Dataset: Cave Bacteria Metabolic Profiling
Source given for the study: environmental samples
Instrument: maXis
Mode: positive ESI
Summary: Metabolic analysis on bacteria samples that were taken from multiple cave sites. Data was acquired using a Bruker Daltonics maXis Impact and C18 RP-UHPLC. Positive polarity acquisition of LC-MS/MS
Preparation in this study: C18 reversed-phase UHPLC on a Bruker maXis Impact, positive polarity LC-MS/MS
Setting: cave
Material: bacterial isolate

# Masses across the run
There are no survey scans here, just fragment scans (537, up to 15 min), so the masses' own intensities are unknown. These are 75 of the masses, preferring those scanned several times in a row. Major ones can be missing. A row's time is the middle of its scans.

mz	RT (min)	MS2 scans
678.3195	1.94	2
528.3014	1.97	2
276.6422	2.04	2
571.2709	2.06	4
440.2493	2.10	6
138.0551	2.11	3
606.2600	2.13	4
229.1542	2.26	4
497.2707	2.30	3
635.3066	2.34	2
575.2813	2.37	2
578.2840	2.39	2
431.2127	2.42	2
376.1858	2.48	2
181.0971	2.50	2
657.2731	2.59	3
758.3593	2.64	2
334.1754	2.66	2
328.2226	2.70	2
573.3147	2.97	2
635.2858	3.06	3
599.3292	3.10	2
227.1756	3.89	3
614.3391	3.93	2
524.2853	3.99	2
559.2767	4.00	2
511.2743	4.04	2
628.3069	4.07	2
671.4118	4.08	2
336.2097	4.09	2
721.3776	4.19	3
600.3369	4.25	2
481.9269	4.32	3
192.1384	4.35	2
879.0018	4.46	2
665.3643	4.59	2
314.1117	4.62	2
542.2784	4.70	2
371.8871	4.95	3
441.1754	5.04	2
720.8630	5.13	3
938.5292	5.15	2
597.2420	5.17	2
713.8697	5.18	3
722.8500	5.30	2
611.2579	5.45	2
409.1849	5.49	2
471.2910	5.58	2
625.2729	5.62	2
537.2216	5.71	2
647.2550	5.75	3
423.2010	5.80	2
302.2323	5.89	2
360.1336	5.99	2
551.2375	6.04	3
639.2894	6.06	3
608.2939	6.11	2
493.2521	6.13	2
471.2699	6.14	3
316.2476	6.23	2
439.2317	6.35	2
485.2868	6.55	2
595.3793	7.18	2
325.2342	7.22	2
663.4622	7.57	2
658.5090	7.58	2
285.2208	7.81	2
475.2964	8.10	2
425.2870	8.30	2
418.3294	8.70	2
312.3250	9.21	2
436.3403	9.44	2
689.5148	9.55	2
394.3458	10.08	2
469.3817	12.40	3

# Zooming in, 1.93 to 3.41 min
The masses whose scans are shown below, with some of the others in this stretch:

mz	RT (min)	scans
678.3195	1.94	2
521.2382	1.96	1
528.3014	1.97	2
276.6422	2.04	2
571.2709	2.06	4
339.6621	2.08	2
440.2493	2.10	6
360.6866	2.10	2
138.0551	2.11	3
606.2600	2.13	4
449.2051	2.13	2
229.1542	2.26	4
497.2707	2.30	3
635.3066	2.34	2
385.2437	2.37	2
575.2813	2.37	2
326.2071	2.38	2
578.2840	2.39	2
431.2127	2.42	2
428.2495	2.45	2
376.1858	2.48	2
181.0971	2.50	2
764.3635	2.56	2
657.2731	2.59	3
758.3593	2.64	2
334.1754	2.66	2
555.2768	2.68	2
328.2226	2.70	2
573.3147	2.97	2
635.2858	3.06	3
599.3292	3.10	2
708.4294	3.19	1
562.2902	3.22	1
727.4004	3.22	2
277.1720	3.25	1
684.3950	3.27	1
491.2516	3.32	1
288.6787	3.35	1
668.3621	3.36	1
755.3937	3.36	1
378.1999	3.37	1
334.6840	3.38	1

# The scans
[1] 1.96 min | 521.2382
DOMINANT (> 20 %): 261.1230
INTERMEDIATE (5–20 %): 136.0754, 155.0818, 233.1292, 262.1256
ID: Ion formula C28H33N4O6+; adduct and structure open.
Peak formulas, by exact mass:
  m/z 261.1230 C14H17N2O3+
  m/z 233.1292 C13H17N2O2+
  m/z 155.0818 C7H11N2O2+
  m/z 136.0754 C8H10NO+

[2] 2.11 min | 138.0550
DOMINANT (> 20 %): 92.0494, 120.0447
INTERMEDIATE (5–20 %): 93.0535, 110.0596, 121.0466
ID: Ion formula C7H8NO2+; adduct and structure open. Class: Benzene and substituted derivatives.
Peak formulas, by exact mass:
  m/z 120.0447 C7H6NO+ (H2O lost)
  m/z 110.0596 C6H8NO+ (CO lost)
  m/z 92.0494 C6H6N+ (CH2O2 lost)

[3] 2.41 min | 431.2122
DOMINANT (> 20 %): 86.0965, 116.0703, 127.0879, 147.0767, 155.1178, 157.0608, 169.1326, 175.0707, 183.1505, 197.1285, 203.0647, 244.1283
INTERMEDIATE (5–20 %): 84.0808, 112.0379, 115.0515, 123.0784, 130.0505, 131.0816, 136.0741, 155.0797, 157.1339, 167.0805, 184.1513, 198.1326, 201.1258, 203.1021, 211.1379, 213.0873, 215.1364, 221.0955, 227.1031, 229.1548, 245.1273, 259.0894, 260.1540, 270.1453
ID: Likely formula C18H30N4O8 ([M+H]+, ion C18H31N4O8+).
Peak formulas, by exact mass:
  m/z 270.1453 C12H20N3O4+
  m/z 259.0894 C5H15N4O8+
  m/z 245.1273 C9H17N4O4+
  m/z 244.1283 C10H18N3O4+
  m/z 229.1548 C11H21N2O3+
  m/z 227.1031 C10H15N2O4+
  m/z 221.0955 C16H13O+
  m/z 213.0873 C9H13N2O4+
  m/z 211.1379 C6H19N4O4+
  m/z 203.1021 C8H15N2O4+
  m/z 197.1285 C10H17N2O2+
  m/z 183.1505 C10H19N2O+
  m/z 175.0707 C6H11N2O4+
  m/z 169.1326 C9H17N2O+
  m/z 167.0805 C8H11N2O2+
  m/z 157.1339 C8H17N2O+
  m/z 157.0608 C6H9N2O3+
  m/z 155.1178 C8H15N2O+
  m/z 147.0767 C5H11N2O3+
  m/z 131.0816 C5H11N2O2+
  m/z 130.0505 C5H8NO3+
  m/z 127.0879 C6H11N2O+
  m/z 116.0703 C5H10NO2+
  m/z 115.0515 C4H7N2O2+
  m/z 86.0965 C5H12N+
  m/z 84.0808 C5H10N+

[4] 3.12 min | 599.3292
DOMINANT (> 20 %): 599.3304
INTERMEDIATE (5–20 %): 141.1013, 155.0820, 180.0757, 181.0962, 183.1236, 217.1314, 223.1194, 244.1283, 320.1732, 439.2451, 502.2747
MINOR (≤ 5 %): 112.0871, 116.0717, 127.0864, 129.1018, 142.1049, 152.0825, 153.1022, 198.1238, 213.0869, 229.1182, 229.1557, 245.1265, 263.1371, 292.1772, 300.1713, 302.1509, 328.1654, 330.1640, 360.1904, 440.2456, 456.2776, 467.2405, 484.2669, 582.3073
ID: Losses from the precursor: NH3 to 582.3073. By mass alone: 116.0717 C5H10NO2+. No confident formula. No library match.

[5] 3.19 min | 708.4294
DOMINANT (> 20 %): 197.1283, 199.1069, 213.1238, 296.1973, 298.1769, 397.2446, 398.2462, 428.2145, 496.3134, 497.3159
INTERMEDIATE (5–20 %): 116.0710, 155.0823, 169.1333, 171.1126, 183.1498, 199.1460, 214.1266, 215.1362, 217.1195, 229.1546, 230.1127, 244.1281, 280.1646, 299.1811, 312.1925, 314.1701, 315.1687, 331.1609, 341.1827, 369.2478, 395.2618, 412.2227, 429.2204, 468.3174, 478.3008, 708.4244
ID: Likely CC(C)C(NC(=O)C(NC(=O)C1CCCN1C(=O)C(N)C(C)O)C(C)C)C(=O)NC(C(=O)N1CCCC1C(=O)N1CCCC1C(=O)O)C(C)C or a close isomer (C34H57N7O9, [M+H]+).
Peak formulas, by exact mass:
  m/z 708.4244 precursor
  m/z 296.1973 C15H26N3O3+
  m/z 229.1546 C11H21N2O3+
  m/z 213.1238 C10H17N2O3+
  m/z 199.1069 C9H15N2O3+
  m/z 197.1283 C10H17N2O2+
  m/z 183.1498 C10H19N2O+
  m/z 171.1126 C8H15N2O2+
  m/z 169.1333 C9H17N2O+
  m/z 155.0823 C7H11N2O2+
  m/z 116.0710 C5H10NO2+

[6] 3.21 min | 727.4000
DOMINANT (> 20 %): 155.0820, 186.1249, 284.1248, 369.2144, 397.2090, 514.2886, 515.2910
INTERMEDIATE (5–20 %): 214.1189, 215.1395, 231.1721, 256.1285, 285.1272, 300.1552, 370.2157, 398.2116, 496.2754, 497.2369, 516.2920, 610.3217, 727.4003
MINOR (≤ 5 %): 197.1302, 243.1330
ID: Likely formula C32H54N8O11 ([M+H]+, ion C32H55N8O11+). Class: Carboxylic acids and derivatives.
Peak formulas, by exact mass:
  m/z 727.4003 precursor
  m/z 215.1395 C10H19N2O3+
  m/z 214.1189 C9H16N3O3+
  m/z 197.1302 C10H17N2O2+
  m/z 186.1249 C8H16N3O2+
  m/z 155.0820 C7H11N2O2+
Chance of each structure for C32H54N8O11 [M+H]+:
  CCC(C)C(NC(=O)C(CCC(=O)O)NC(=O)CNC(=O)C1CCCN1C(=O)C(NC(=O)C(N)CC(N)=O)C(C)C)C(=O)NC(C(=O)O)C(C)C (in silico) 8%
  CC(C)CC(NC(=O)C(CCC(=O)O)NC(=O)CNC(=O)C1CCCN1C(=O)C(NC(=O)C(N)CC(N)=O)C(C)C)C(=O)NC(C(=O)O)C(C)C (in silico) 3%
  other 89%

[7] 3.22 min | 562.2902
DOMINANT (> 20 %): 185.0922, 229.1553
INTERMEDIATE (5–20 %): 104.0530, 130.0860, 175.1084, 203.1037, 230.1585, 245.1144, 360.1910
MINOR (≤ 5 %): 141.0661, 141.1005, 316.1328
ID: Likely formula C24H43N5O8S ([M+H]+, ion C24H44N5O8S+).
Peak formulas, by exact mass:
  m/z 316.1328 C13H22N3O4S+
  m/z 245.1144 C10H17N2O5+
  m/z 229.1553 C11H21N2O3+
  m/z 203.1037 C8H15N2O4+
  m/z 185.0922 C8H13N2O3+
  m/z 175.1084 C7H15N2O3+
  m/z 141.0661 C6H9N2O2+
  m/z 130.0860 C6H12NO2+
  m/z 104.0530 C4H10NS+

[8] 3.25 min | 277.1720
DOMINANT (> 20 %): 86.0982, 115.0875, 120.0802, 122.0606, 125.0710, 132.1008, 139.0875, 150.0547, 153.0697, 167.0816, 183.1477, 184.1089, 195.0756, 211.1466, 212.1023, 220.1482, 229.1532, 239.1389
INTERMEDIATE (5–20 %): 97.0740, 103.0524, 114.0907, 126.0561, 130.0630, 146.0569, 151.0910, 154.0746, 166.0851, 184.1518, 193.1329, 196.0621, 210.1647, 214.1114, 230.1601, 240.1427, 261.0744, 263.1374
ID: By mass alone: 115.0875 C5H11N2O+, 86.0982 C5H12N+. Commonly read as 86.0982 (leucine or isoleucine immonium), though other structures fit. No confident formula. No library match.

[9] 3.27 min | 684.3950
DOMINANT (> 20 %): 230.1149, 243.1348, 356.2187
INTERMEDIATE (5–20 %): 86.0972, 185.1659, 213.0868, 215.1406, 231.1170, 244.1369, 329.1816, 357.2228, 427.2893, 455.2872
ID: Likely formula C31H53N7O10 ([M+H]+, ion C31H54N7O10+). Class: Carboxylic acids and derivatives.
Peak formulas, by exact mass:
  m/z 215.1406 C10H19N2O3+
  m/z 185.1659 C10H21N2O+
  m/z 86.0972 C5H12N+

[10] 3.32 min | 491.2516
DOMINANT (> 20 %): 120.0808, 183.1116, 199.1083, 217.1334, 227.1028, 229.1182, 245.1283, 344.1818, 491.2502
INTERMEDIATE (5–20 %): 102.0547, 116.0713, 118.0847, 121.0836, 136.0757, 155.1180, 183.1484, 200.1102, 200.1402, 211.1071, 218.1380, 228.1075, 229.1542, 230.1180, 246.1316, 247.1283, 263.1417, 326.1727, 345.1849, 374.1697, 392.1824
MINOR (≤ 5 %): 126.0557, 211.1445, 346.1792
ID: Likely formula C24H34N4O7 ([M+H]+, ion C24H35N4O7+). Class: Polypeptides.
Peak formulas, by exact mass:
  m/z 491.2502 precursor
  m/z 392.1824 C19H26N3O6+ (C5H9NO lost)
  m/z 374.1697 C19H24N3O5+
  m/z 344.1818 C15H26N3O6+
  m/z 247.1283 C10H19N2O5+
  m/z 245.1283 C14H17N2O2+
  m/z 230.1180 C14H16NO2+
  m/z 229.1542 C11H21N2O3+
  m/z 229.1182 C10H17N2O4+
  m/z 227.1028 C10H15N2O4+
  m/z 217.1334 C13H17N2O+
  m/z 211.1445 C11H19N2O2+
  m/z 211.1071 C10H15N2O3+
  m/z 200.1402 C9H18N3O2+
  m/z 199.1083 C9H15N2O3+
  m/z 183.1484 C10H19N2O+
  m/z 183.1116 C9H15N2O2+
  m/z 155.1180 C8H15N2O+
  m/z 136.0757 C8H10NO+
  m/z 126.0557 C6H8NO2+
  m/z 120.0808 C8H10N+
  m/z 116.0713 C5H10NO2+
  m/z 102.0547 C4H8NO2+
Chance of each structure for C24H34N4O7 [M+H]+:
  CC(C)C(NC(=O)C(CCC(=O)O)NC(=O)C1CCCN1C(=O)C(N)Cc1ccccc1)C(=O)O (in silico) 23%
  other 77%

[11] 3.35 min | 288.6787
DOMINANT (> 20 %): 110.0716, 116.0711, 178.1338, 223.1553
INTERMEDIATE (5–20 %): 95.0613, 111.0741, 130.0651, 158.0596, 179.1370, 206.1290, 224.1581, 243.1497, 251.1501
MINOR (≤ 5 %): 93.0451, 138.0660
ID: No confident formula. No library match.

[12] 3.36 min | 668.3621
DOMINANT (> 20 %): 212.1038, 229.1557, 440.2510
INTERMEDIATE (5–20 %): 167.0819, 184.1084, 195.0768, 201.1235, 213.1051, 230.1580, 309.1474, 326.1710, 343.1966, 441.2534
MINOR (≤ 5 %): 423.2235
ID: Likely formula C30H49N7O10 ([M+H]+, ion C30H50N7O10+).
Peak formulas, by exact mass:
  m/z 229.1557 C11H21N2O3+
  m/z 212.1038 C9H14N3O3+
  m/z 201.1235 C9H17N2O3+
  m/z 195.0768 C9H11N2O3+
  m/z 184.1084 C8H14N3O2+
  m/z 167.0819 C8H11N2O2+

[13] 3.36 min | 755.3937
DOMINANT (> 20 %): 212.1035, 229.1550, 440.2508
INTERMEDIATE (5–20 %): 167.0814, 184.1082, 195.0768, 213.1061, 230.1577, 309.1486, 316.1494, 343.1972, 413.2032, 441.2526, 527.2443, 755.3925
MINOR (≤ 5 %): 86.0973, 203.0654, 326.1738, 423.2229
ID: Likely formula C33H54N8O12 ([M+H]+, ion C33H55N8O12+).
Peak formulas, by exact mass:
  m/z 755.3925 precursor
  m/z 229.1550 C11H21N2O3+
  m/z 212.1035 C9H14N3O3+
  m/z 195.0768 C9H11N2O3+
  m/z 184.1082 C8H14N3O2+
  m/z 167.0814 C8H11N2O2+
  m/z 86.0973 C5H12N+

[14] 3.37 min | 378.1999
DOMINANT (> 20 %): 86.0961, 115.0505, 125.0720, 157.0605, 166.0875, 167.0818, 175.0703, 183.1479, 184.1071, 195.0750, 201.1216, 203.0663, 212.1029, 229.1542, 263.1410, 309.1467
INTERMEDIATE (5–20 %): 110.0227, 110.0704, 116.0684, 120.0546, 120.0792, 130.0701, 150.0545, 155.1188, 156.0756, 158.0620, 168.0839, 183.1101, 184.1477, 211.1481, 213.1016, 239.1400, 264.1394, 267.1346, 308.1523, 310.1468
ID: Probably not a sample metabolite as such: magnesium adduct ion, MgC18H30N2O5+.

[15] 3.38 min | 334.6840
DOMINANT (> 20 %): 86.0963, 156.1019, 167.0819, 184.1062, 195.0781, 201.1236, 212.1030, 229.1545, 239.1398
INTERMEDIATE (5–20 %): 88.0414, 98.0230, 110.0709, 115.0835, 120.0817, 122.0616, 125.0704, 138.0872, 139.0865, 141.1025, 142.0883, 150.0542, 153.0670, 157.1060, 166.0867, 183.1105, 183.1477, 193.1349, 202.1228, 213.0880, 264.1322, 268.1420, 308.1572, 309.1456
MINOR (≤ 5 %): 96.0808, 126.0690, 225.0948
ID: By mass alone: 86.0963 C5H12N+. Commonly read as 86.0963 (leucine or isoleucine immonium), though other structures fit. No confident formula. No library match.

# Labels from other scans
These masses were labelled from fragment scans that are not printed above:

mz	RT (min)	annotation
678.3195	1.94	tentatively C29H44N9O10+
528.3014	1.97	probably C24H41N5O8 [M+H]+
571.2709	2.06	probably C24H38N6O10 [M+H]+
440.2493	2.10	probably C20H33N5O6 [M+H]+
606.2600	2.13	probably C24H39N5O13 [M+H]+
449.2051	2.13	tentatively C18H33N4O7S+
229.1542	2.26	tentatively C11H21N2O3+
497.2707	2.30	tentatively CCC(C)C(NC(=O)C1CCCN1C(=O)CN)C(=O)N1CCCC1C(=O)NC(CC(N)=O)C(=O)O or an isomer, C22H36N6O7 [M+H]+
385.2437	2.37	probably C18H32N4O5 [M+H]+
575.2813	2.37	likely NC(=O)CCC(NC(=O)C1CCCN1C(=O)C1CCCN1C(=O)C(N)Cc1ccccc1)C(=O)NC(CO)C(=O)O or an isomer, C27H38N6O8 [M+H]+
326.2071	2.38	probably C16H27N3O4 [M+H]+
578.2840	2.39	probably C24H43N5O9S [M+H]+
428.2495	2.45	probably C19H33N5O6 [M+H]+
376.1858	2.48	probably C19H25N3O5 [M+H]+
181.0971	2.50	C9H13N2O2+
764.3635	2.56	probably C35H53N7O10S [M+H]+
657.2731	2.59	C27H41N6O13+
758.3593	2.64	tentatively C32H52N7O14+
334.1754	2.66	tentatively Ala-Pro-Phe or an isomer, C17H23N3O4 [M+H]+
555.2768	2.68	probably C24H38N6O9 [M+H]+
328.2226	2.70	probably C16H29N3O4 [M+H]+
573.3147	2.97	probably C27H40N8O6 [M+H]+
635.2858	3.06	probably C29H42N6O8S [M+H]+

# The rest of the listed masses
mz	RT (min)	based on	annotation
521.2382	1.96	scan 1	C28H33N4O6+
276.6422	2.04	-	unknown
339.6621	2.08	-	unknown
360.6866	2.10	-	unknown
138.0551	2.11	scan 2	C7H8NO2+
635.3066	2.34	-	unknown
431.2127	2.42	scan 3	probably C18H30N4O8 [M+H]+
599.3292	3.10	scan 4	unknown
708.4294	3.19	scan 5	likely CC(C)C(NC(=O)C(NC(=O)C1CCCN1C(=O)C(N)C(C)O)C(C)C)C(=O)NC(C(=O)N1CCCC1C(=O)N1CCCC1C(=O)O)C(C)C or an isomer, C34H57N7O9 [M+H]+
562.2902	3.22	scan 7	probably C24H43N5O8S [M+H]+
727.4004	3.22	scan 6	probably C32H54N8O11 [M+H]+
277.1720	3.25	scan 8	unknown
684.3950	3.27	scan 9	probably C31H53N7O10 [M+H]+
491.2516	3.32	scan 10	probably C24H34N4O7 [M+H]+
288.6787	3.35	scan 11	unknown
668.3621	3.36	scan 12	probably C30H49N7O10 [M+H]+
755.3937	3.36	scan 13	probably C33H54N8O12 [M+H]+
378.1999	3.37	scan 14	probably a magnesium adduct ion
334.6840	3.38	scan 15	unknown